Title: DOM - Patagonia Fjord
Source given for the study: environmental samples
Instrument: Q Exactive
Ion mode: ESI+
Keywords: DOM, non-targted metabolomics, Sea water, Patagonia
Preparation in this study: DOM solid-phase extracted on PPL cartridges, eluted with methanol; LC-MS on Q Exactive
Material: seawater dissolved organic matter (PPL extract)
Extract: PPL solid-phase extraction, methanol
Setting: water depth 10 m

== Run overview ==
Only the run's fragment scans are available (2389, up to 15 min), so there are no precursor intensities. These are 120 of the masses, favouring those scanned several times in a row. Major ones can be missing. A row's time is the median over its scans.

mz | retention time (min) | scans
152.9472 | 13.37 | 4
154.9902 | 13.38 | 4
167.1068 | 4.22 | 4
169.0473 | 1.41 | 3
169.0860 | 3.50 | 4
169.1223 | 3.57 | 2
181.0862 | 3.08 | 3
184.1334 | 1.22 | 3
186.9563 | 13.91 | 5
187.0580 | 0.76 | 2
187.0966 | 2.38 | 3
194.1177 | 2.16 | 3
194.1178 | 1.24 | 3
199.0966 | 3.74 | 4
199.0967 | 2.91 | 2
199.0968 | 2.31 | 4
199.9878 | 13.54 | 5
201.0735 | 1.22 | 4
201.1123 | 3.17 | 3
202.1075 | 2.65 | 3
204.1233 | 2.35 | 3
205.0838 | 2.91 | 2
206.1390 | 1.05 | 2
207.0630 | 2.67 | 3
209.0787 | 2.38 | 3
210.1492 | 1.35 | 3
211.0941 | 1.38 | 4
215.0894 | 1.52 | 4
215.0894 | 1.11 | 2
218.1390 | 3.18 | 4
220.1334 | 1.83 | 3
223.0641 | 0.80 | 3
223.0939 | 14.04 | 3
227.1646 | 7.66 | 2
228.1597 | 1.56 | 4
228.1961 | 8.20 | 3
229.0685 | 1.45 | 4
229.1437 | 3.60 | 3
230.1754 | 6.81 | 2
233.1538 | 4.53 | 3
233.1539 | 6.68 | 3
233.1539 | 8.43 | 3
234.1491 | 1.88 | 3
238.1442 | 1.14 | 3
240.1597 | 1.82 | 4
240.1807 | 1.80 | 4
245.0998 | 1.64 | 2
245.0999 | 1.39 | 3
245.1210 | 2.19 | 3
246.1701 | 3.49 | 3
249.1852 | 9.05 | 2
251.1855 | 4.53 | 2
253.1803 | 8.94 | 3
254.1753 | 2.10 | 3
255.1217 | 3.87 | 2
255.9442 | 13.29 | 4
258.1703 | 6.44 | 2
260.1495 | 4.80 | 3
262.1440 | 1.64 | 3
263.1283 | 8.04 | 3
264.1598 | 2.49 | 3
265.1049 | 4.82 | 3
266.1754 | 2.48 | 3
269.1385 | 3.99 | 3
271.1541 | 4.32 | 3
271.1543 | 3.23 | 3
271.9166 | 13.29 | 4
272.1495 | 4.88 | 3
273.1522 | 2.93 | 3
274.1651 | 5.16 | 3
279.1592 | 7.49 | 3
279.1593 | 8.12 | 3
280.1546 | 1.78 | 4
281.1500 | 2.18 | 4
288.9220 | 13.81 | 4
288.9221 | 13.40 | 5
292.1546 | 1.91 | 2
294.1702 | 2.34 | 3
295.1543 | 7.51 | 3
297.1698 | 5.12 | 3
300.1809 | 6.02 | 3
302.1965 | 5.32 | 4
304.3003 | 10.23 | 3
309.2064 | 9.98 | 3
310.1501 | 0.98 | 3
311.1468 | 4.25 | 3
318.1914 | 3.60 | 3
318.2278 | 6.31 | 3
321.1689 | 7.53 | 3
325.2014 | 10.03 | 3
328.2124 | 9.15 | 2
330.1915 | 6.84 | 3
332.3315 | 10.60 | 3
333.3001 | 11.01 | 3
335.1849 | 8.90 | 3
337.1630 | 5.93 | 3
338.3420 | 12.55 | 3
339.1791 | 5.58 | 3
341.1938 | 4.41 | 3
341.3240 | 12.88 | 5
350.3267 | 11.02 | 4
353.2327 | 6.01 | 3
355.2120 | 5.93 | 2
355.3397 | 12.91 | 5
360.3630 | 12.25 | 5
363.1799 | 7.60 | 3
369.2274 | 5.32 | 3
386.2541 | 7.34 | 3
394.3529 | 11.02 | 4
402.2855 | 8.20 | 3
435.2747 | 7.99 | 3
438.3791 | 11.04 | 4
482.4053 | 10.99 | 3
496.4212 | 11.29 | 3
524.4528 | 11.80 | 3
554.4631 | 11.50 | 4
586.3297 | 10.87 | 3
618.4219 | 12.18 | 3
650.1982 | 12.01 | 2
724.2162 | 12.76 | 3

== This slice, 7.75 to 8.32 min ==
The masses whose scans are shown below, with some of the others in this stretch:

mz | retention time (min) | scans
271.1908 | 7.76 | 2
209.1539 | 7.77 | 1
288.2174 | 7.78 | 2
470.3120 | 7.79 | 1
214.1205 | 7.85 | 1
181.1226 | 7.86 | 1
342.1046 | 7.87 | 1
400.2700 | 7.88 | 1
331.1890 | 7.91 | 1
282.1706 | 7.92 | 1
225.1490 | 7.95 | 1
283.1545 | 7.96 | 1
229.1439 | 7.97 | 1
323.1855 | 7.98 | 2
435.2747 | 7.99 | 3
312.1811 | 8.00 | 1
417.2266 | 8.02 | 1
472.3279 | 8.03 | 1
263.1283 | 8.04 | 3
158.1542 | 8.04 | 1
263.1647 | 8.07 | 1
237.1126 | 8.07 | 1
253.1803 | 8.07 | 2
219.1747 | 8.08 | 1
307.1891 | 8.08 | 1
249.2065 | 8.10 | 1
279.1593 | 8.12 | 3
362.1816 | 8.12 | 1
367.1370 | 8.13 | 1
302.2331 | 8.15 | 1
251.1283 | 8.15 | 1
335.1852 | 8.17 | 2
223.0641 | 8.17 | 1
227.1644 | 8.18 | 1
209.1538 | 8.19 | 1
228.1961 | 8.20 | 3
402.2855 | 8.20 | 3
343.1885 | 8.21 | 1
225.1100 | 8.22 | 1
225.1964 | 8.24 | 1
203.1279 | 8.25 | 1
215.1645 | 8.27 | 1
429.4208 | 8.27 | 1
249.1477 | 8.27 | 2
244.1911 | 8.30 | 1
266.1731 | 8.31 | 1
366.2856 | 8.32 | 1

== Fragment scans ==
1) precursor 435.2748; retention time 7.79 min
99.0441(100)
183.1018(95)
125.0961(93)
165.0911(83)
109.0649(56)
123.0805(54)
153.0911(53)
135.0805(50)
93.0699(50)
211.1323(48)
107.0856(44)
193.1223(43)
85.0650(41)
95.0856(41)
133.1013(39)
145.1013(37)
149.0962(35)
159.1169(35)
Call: Ion formula C25H39O6+; adduct and structure open. (p = 0.99).
Peaks:
85.0650: C5H9O+
93.0699: C7H9+
95.0856: C7H11+
99.0441: C5H7O2+
107.0856: C8H11+
109.0649: C7H9O+
145.1013: C11H13+
153.0911: C9H13O2+
159.1169: C12H15+
165.0911: C10H13O2+
183.1018: C10H15O3+
193.1223: C12H17O2+
211.1323: C12H19O3+

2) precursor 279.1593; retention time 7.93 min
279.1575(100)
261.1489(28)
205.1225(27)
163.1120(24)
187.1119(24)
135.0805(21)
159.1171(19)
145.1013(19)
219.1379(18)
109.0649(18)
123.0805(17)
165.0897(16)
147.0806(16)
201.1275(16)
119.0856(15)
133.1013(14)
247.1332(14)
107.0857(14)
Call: Level 3: related to the [M+H-H2O]+ ion of artemisinin, CC1CCC2C(C)C(=O)OC3OC4(C)CCC1C32OO4, with +CH2 (+14.0157 Da). That gives C16H23O4+. The scaffold is a hypothesis.
Peaks:
107.0857: C8H11+
109.0649: C7H9O+
119.0856: C9H11+
145.1013: C11H13+
147.0806: C10H11O+
159.1171: C12H15+
163.1120: C11H15O+
187.1119: C13H15O+
201.1275: C14H17O+
205.1225: C13H17O2+
219.1379: C14H19O2+
247.1332: C15H19O3+
261.1489: C16H21O3+
279.1575: C16H23O4+ (precursor)

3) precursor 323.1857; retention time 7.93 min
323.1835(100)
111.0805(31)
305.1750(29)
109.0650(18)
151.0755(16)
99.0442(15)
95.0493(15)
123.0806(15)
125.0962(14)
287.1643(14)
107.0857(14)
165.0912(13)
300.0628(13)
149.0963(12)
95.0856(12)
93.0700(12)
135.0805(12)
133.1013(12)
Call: Ion formula C18H27O5+; adduct and structure open. (p = 0.98).
Peaks:
93.0700: C7H9+
95.0493: C6H7O+
95.0856: C7H11+
99.0442: C5H7O2+
107.0857: C8H11+
109.0650: C7H9O+
111.0805: C7H11O+
151.0755: C9H11O2+
165.0912: C10H13O2+
287.1643: C18H23O3+
305.1750: C18H25O4+
323.1835: C18H27O5+ (precursor)

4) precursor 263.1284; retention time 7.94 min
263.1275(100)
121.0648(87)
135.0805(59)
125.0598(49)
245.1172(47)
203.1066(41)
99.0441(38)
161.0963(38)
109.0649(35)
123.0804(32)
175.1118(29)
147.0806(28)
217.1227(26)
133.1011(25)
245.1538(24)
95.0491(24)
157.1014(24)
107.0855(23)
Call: Ion formula C15H19O4+; adduct and structure open. (p = 1.00).
Peaks:
95.0491: C6H7O+
99.0441: C5H7O2+
107.0855: C8H11+
109.0649: C7H9O+
121.0648: C8H9O+
125.0598: C7H9O2+
147.0806: C10H11O+
157.1014: C12H13+
161.0963: C11H13O+
175.1118: C12H15O+
203.1066: C13H15O2+
217.1227: C14H17O2+
245.1172: C15H17O3+
263.1275: C15H19O4+ (precursor)

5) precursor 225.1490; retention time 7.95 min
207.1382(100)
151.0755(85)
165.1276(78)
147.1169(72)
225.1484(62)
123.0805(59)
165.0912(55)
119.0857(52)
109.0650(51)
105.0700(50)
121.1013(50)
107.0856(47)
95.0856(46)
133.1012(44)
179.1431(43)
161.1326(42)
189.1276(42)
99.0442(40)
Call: C13H21O3+; most likely C13H20O3 as [M+H]+. No structure assigned. (p = 0.96).
Peaks:
95.0856: C7H11+
99.0442: C5H7O2+
105.0700: C8H9+
107.0856: C8H11+
109.0650: C7H9O+
119.0857: C9H11+
147.1169: C11H15+
151.0755: C9H11O2+
161.1326: C12H17+
165.0912: C10H13O2+
165.1276: C11H17O+
179.1431: C12H19O+
189.1276: C13H17O+
207.1382: C13H19O2+
225.1484: C13H21O3+ (precursor)

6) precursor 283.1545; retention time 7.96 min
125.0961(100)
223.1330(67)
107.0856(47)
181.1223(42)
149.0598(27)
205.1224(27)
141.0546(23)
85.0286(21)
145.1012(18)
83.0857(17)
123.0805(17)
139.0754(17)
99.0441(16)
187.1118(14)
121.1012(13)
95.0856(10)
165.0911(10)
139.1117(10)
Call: Ion formula C15H23O5+; adduct and structure open. (p = 1.00).
Peaks:
83.0857: C6H11+
85.0286: C4H5O2+
95.0856: C7H11+
99.0441: C5H7O2+
107.0856: C8H11+
139.0754: C8H11O2+
139.1117: C9H15O+
141.0546: C7H9O3+
145.1012: C11H13+
149.0598: C9H9O2+
165.0911: C10H13O2+
181.1223: C11H17O2+
187.1118: C13H15O+
205.1224: C13H17O2+
223.1330: C13H19O3+

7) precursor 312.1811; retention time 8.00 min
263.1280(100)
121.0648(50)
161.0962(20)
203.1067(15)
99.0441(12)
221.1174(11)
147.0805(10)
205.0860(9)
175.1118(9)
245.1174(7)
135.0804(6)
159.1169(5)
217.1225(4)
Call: Ion formula C16H26NO5+; adduct and structure open. (p = 1.00).
Peaks:
99.0441: C5H7O2+
121.0648: C8H9O+
147.0805: C10H11O+
159.1169: C12H15+
161.0962: C11H13O+
175.1118: C12H15O+
203.1067: C13H15O2+
217.1225: C14H17O2+
221.1174: C13H17O3+
245.1174: C15H17O3+
263.1280: C15H19O4+

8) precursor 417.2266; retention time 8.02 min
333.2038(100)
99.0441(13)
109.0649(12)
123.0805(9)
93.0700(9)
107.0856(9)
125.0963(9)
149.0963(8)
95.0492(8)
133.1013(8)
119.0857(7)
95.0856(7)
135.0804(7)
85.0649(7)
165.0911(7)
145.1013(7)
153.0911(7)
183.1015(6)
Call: Small ions: 165.0911 C10H13O2+, 153.0911 C9H13O2+, 145.1013 C11H13+, 119.0857 C9H11+, 109.0649 C7H9O+, 107.0856 C8H11+, 99.0441 C5H7O2+, 95.0856 C7H11+, 95.0492 C6H7O+, 93.0700 C7H9+, 85.0649 C5H9O+.

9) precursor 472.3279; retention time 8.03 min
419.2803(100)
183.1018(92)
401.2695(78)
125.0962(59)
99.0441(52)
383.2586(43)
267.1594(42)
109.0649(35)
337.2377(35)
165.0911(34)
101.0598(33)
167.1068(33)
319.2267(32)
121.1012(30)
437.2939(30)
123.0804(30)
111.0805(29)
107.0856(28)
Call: C25H46NO7+; most likely C25H42O7 as [M+NH4]+. No structure assigned. (p = 0.98).
Peaks:
99.0441: C5H7O2+
101.0598: C5H9O2+
107.0856: C8H11+
109.0649: C7H9O+
111.0805: C7H11O+
165.0911: C10H13O2+
167.1068: C10H15O2+
183.1018: C10H15O3+
267.1594: C15H23O4+
337.2377: C20H33O4+
383.2586: C25H35O3+
401.2695: C25H37O4+
419.2803: C25H39O5+

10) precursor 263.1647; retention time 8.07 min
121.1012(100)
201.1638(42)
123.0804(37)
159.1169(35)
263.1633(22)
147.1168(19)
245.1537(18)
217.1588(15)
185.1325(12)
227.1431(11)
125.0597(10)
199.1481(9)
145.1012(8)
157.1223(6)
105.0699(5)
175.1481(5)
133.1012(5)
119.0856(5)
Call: Ion formula C16H23O3+; adduct and structure open. (p = 1.00).
Peaks:
105.0699: C8H9+
119.0856: C9H11+
125.0597: C7H9O2+
145.1012: C11H13+
147.1168: C11H15+
157.1223: C9H17O2+
159.1169: C12H15+
175.1481: C13H19+
185.1325: C14H17+
199.1481: C15H19+
201.1638: C15H21+
217.1588: C15H21O+
227.1431: C16H19O+
245.1537: C16H21O2+
263.1633: C16H23O3+ (precursor)

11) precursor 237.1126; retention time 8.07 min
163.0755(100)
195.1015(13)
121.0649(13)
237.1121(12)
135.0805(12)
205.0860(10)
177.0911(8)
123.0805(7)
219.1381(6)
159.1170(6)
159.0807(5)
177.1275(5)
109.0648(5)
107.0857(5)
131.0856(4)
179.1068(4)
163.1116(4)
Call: Ion formula C13H17O4+; adduct and structure open. (p = 1.00).
Peaks:
107.0857: C8H11+
109.0648: C7H9O+
121.0649: C8H9O+
131.0856: C10H11+
159.0807: C11H11O+
159.1170: C12H15+
163.0755: C10H11O2+
163.1116: C11H15O+
177.0911: C11H13O2+
179.1068: C11H15O2+
195.1015: C11H15O3+
205.0860: C12H13O3+
237.1121: C13H17O4+ (precursor)

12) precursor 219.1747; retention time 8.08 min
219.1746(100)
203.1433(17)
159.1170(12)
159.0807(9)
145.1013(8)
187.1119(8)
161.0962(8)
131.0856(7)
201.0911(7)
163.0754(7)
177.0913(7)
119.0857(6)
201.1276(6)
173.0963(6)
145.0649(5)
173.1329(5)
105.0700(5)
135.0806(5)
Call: Ion formula C15H23O+; adduct and structure open. (p = 1.00).
Peaks:
105.0700: C8H9+
119.0857: C9H11+
131.0856: C10H11+
145.1013: C11H13+
159.1170: C12H15+
161.0962: C11H13O+
173.1329: C13H17+
203.1433: C14H19O+
219.1746: C15H23O+ (precursor)

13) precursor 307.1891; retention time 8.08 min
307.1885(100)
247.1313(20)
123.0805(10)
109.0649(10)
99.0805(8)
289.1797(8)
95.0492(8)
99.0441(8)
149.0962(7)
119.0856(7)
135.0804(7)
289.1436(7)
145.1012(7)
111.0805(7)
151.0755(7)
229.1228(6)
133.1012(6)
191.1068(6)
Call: C16H28NaO4+; most likely C16H28O4 as [M+Na]+. No structure assigned. Another ion of the same compound would help confirm this. (p = 0.70).
Peaks:
95.0492: C6H7O+
99.0441: C5H7O2+
99.0805: C6H11O+
109.0649: C7H9O+
111.0805: C7H11O+
119.0856: C9H11+
145.1012: C11H13+
151.0755: C9H11O2+
247.1313: C13H20NaO3+
307.1885: C16H28NaO4+ (precursor)

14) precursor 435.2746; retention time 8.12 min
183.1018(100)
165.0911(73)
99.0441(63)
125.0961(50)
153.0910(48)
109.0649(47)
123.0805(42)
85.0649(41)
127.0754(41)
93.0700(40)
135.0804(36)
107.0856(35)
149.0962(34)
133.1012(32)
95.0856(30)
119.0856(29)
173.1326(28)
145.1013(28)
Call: Ion formula C25H39O6+; adduct and structure open. (p = 0.99).
Peaks:
85.0649: C5H9O+
93.0700: C7H9+
95.0856: C7H11+
99.0441: C5H7O2+
107.0856: C8H11+
109.0649: C7H9O+
119.0856: C9H11+
127.0754: C7H11O2+
145.1013: C11H13+
153.0910: C9H13O2+
165.0911: C10H13O2+
173.1326: C13H17+
183.1018: C10H15O3+

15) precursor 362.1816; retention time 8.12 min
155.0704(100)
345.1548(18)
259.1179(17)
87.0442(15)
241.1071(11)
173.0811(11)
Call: [M+NH4]+ of C16H24O8; best candidate, uncertain: CC1CC(=O)OC(C)CC(=O)OC(C)CC(=O)OC(C)CC(=O)O1. (p = 0.60).
Peaks:
87.0442: C4H7O2+
155.0704: C8H11O3+
173.0811: C8H13O4+
241.1071: C12H17O5+
259.1179: C12H19O6+
345.1548: C16H25O8+
Candidates for C16H24O8 [M+NH4]+, with the chance of each:
CC1CC(=O)OC(C)CC(=O)OC(C)CC(=O)OC(C)CC(=O)O1: 0.60
something else: 0.40

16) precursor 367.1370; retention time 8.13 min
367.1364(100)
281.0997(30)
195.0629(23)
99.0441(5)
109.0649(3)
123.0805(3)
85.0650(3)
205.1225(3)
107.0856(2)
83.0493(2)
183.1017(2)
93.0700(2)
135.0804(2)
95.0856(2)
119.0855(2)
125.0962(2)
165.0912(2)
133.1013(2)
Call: Comes out with scan 15, and the two masses fit one molecule, C16H24O8, as [M+NH4]+ there and [M+Na]+ here. That would make the ion C16H24NaO8+.
Peaks:
83.0493: C5H7O+
85.0650: C5H9O+
93.0700: C7H9+
95.0856: C7H11+
99.0441: C5H7O2+
107.0856: C8H11+
109.0649: C7H9O+
119.0855: C9H11+
165.0912: C10H13O2+
183.1017: C10H15O3+
195.0629: C8H12NaO4+
205.1225: C13H17O2+
281.0997: C12H18NaO6+
367.1364: C16H24NaO8+ (precursor)

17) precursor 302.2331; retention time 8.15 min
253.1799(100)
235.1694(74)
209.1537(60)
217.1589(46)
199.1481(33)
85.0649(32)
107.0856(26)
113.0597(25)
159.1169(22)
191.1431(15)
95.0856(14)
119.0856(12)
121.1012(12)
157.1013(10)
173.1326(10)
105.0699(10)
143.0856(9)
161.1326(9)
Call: Comes out with scan 13, and the two masses fit one molecule, C16H28O4, as [M+Na]+ there and [M+NH4]+ here. So this ion is probably C16H32NO4+.
Peaks:
85.0649: C5H9O+
95.0856: C7H11+
105.0699: C8H9+
107.0856: C8H11+
113.0597: C6H9O2+
119.0856: C9H11+
143.0856: C11H11+
157.1013: C12H13+
159.1169: C12H15+
161.1326: C12H17+
173.1326: C13H17+
191.1431: C13H19O+
199.1481: C15H19+
209.1537: C13H21O2+
217.1589: C15H21O+
235.1694: C15H23O2+
253.1799: C15H25O3+

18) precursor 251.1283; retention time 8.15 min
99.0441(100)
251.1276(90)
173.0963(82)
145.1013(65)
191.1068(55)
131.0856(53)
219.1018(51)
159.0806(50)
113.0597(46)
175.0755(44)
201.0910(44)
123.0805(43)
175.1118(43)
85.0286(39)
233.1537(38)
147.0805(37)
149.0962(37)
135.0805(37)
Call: C14H19O4+; most likely C14H18O4 as [M+H]+. No structure assigned. (p = 0.81).
Peaks:
85.0286: C4H5O2+
99.0441: C5H7O2+
113.0597: C6H9O2+
131.0856: C10H11+
145.1013: C11H13+
147.0805: C10H11O+
159.0806: C11H11O+
173.0963: C12H13O+
175.0755: C11H11O2+
175.1118: C12H15O+
191.1068: C12H15O2+
201.0910: C13H13O2+
219.1018: C13H15O3+
251.1276: C14H19O4+ (precursor)

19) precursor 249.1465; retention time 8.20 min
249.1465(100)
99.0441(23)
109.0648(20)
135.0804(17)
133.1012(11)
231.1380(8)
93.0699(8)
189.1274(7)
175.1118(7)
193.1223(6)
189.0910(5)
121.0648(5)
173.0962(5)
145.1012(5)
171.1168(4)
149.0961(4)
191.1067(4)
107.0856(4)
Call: C13H22NaO3+; most likely C13H22O3 as [M+Na]+. No structure assigned. Another ion of the same compound would help confirm this. (p = 0.82).
Peaks:
93.0699: C7H9+
99.0441: C5H7O2+
107.0856: C8H11+
109.0648: C7H9O+
121.0648: C8H9O+
145.1012: C11H13+
171.1168: C13H15+
175.1118: C12H15O+
189.1274: C13H17O+
193.1223: C12H17O2+
249.1465: C13H22NaO3+ (precursor)

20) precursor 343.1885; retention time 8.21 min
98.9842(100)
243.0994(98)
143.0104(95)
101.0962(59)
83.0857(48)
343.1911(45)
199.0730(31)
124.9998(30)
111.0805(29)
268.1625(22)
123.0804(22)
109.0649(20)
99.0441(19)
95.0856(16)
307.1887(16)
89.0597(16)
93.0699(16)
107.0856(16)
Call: [M+H]+ of C14H31O7P; a weak lead is bis(2-butoxyethyl) 2-hydroxyethyl phosphate, CCCCOCCOP(=O)(OCCO)OCCOCCCC or something close to it. This scan alone may not settle the call. (p = 0.50).
Peaks:
83.0857: C6H11+
89.0597: C4H9O2+
93.0699: C7H9+
95.0856: C7H11+
98.9842: H4O4P+
99.0441: C5H7O2+
101.0962: C6H13O+
107.0856: C8H11+
109.0649: C7H9O+
111.0805: C7H11O+
124.9998: C2H6O4P+
143.0104: C2H8O5P+
199.0730: C6H16O5P+
243.0994: C8H20O6P+
343.1911: C14H32O7P+ (precursor)
Candidates for C14H31O7P [M+H]+, with the chance of each:
bis(2-butoxyethyl) 2-hydroxyethyl phosphate, CCCCOCCOP(=O)(OCCO)OCCOCCCC: 0.19
something else: 0.81

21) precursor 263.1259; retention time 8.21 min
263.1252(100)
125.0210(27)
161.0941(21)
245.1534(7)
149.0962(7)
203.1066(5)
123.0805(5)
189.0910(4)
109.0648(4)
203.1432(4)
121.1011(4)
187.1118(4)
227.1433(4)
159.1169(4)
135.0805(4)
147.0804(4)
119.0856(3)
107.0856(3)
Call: C13H20NaO4+; most likely C13H20O4 as [M+Na]+. No structure assigned. (p = 0.93).
Peaks:
107.0856: C8H11+
109.0648: C7H9O+
119.0856: C9H11+
125.0210: C4H6NaO3+
147.0804: C10H11O+
159.1169: C12H15+
161.0941: C9H14NaO+
187.1118: C13H15O+
189.0910: C12H13O2+
203.1066: C13H15O2+
263.1252: C13H20NaO4+ (precursor)

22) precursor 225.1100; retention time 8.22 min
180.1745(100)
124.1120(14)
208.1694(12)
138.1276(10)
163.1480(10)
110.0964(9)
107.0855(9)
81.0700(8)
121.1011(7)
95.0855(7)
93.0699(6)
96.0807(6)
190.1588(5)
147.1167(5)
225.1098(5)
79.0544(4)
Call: C10H18NaO4+; most likely C10H18O4 as [M+Na]+. No structure assigned. Much of the strong signal is not assigned to this ion.

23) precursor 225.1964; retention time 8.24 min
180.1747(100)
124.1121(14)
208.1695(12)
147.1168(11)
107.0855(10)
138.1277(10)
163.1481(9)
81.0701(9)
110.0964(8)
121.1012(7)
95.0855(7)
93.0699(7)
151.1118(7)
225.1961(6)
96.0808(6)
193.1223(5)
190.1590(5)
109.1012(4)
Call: Ion formula C13H25N2O+; adduct and structure open. (p = 0.98).
Peaks:
81.0701: C6H9+
93.0699: C7H9+
95.0855: C7H11+
96.0808: C6H10N+
107.0855: C8H11+
109.1012: C8H13+
110.0964: C7H12N+
124.1121: C8H14N+
138.1277: C9H16N+
147.1168: C11H15+
151.1118: C10H15O+
163.1481: C12H19+
180.1747: C12H22N+
190.1590: C13H20N+
208.1695: C13H22NO+
225.1961: C13H25N2O+ (precursor)

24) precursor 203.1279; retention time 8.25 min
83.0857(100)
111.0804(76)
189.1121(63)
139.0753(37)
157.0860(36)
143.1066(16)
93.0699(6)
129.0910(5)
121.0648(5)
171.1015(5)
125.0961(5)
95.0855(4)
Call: C10H19O4+; most likely C10H18O4 as [M+H]+. No structure assigned. (p = 0.99).
Peaks:
83.0857: C6H11+
93.0699: C7H9+
95.0855: C7H11+
111.0804: C7H11O+
121.0648: C8H9O+
129.0910: C7H13O2+
139.0753: C8H11O2+
143.1066: C8H15O2+
157.0860: C8H13O3+
171.1015: C9H15O3+
189.1121: C9H17O4+
Candidates for C10H18O4 [M+H]+, with the chance of each:
8-ethoxy-8-oxooctanoic acid, CCOC(=O)CCCCCCC(=O)O: 0.18
Dimethyl suberate, COC(=O)CCCCCCC(=O)OC: 0.13
Sebacic acid, O=C(O)CCCCCCCCC(=O)O: 0.09
COC(=O)CCCCCCCC(=O)O: 0.08
something else: 0.52

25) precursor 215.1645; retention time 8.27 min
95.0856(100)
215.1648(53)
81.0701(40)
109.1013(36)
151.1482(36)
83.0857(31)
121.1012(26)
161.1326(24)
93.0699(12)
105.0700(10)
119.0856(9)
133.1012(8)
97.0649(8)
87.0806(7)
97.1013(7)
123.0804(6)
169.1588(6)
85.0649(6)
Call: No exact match. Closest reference: 3-Hydroxydecanoic acid, CCCCCCCC(O)CC(=O)O ([M+H]+ 189.1485), shifted by +26.0157 (+C2H2). So [M+H]+ of C12H22O3. The formula is firmer than the structure.
Peaks:
81.0701: C6H9+
83.0857: C6H11+
85.0649: C5H9O+
87.0806: C5H11O+
93.0699: C7H9+
95.0856: C7H11+
97.0649: C6H9O+
97.1013: C7H13+
105.0700: C8H9+
109.1013: C8H13+
119.0856: C9H11+
161.1326: C12H17+
215.1648: C12H23O3+ (precursor)

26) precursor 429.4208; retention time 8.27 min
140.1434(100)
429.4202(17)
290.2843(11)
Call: C29H53N2+; most likely C29H52N2 as [M+H]+. No structure assigned. (p = 0.81).
Peaks:
140.1434: C9H18N+
290.2843: C20H36N+
429.4202: C29H53N2+ (precursor)

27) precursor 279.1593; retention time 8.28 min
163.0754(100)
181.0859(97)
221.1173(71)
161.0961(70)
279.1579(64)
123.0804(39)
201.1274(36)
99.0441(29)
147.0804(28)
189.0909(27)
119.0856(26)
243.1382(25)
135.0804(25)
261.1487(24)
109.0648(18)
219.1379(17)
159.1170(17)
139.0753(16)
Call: Ion formula C16H23O4+; adduct and structure open. (p = 0.99).
Peaks:
99.0441: C5H7O2+
109.0648: C7H9O+
119.0856: C9H11+
139.0753: C8H11O2+
147.0804: C10H11O+
159.1170: C12H15+
161.0961: C11H13O+
163.0754: C10H11O2+
181.0859: C10H13O3+
189.0909: C12H13O2+
201.1274: C14H17O+
219.1379: C14H19O2+
221.1173: C13H17O3+
243.1382: C16H19O2+
261.1487: C16H21O3+
279.1579: C16H23O4+ (precursor)

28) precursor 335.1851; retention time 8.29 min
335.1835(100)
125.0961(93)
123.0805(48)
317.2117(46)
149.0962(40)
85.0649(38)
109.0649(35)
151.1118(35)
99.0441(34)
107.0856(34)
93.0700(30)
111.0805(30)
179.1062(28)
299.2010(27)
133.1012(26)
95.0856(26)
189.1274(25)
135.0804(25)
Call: Neutral losses: C6H10O4 to 189.1274. Small ions: 151.1118 C10H15O+, 111.0805 C7H11O+, 109.0649 C7H9O+, 107.0856 C8H11+, 99.0441 C5H7O2+, 95.0856 C7H11+, 93.0700 C7H9+, 85.0649 C5H9O+.

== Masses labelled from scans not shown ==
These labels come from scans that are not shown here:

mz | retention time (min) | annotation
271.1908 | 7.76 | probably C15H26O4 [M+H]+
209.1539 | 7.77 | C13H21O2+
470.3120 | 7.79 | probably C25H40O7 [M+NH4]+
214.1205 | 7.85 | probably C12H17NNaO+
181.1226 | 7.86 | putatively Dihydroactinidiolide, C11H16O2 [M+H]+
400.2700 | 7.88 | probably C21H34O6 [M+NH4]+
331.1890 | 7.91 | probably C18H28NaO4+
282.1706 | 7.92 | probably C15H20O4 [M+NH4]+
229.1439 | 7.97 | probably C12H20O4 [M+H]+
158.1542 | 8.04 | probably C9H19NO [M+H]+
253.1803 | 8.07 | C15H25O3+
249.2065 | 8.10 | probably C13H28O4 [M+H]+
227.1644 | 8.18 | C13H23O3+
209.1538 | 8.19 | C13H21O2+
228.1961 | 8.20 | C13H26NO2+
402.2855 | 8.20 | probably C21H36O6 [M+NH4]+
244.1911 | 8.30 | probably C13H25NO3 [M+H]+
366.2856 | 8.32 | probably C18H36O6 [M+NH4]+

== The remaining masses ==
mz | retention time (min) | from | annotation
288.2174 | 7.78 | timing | probably [M+NH4]+ of the molecule that gives 271.1908 (C15H26O4)
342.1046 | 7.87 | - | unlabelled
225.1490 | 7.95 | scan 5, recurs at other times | probably C13H20O3 [M+H]+ (perhaps background, or a peak's tail)
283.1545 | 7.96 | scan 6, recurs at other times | C15H23O5+ (perhaps background, or a peak's tail)
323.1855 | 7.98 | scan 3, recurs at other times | C18H27O5+ (perhaps background, or a peak's tail)
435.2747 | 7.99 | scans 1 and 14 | C25H39O6+
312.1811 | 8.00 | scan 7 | C16H26NO5+
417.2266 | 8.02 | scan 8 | unlabelled
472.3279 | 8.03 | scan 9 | probably C25H42O7 [M+NH4]+
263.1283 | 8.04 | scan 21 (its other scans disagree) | probably C13H20O4 [M+Na]+
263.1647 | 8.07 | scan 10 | C16H23O3+
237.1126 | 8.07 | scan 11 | C13H17O4+
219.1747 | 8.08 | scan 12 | C15H23O+
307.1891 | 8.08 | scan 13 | probably C16H28O4 [M+Na]+
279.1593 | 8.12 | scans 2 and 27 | C16H23O4+
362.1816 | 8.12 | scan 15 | tentatively CC1CC(=O)OC(C)CC(=O)OC(C)CC(=O)OC(C)CC(=O)O1, C16H24O8 [M+NH4]+
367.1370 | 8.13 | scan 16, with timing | probably [M+Na]+ of the molecule that gives 362.1816 (tentatively CC1CC(=O)OC(C)CC(=O)OC(C)CC(=O)OC(C)CC(=O)O1)
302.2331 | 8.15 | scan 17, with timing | probably [M+NH4]+ of the molecule that gives 307.1891 (C16H28O4)
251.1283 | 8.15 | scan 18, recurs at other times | probably C14H18O4 [M+H]+ (perhaps background, or a peak's tail)
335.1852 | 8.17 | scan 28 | unlabelled
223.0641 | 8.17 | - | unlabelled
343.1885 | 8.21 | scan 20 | tentatively bis(2-butoxyethyl) 2-hydroxyethyl phosphate or an isomer, C14H31O7P [M+H]+, usually a lab contaminant
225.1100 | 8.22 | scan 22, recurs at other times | probably C10H18O4 [M+Na]+ (the spectrum may be mixed) (perhaps background, or a peak's tail)
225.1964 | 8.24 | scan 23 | C13H25N2O+
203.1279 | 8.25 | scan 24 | probably C10H18O4 [M+H]+
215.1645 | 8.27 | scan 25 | probably C12H22O3 [M+H]+
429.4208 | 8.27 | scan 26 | probably C29H52N2 [M+H]+
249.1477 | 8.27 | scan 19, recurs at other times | probably C13H22O3 [M+Na]+ (perhaps background, or a peak's tail)
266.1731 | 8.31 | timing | probably [M+Na]+ of the molecule that gives 244.1911 (C13H25NO3)

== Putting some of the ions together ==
- At 7.76 min, 2 masses probably come from one molecule, C15H26O4: 271.1908 [M+H]+ and 288.2174 [M+NH4]+.
- At 8.08 min, 2 masses probably come from one molecule, C16H28O4: 307.1891 [M+Na]+ and 302.2331 [M+NH4]+.
- At 8.12 min, 2 masses probably come from one molecule, tentatively CC1CC(=O)OC(C)CC(=O)OC(C)CC(=O)OC(C)CC(=O)O1 (C16H24O8): 362.1816 [M+NH4]+ and 367.1370 [M+Na]+.
- At 8.30 min, 2 masses probably come from one molecule, C13H25NO3: 244.1911 [M+H]+ and 266.1731 [M+Na]+.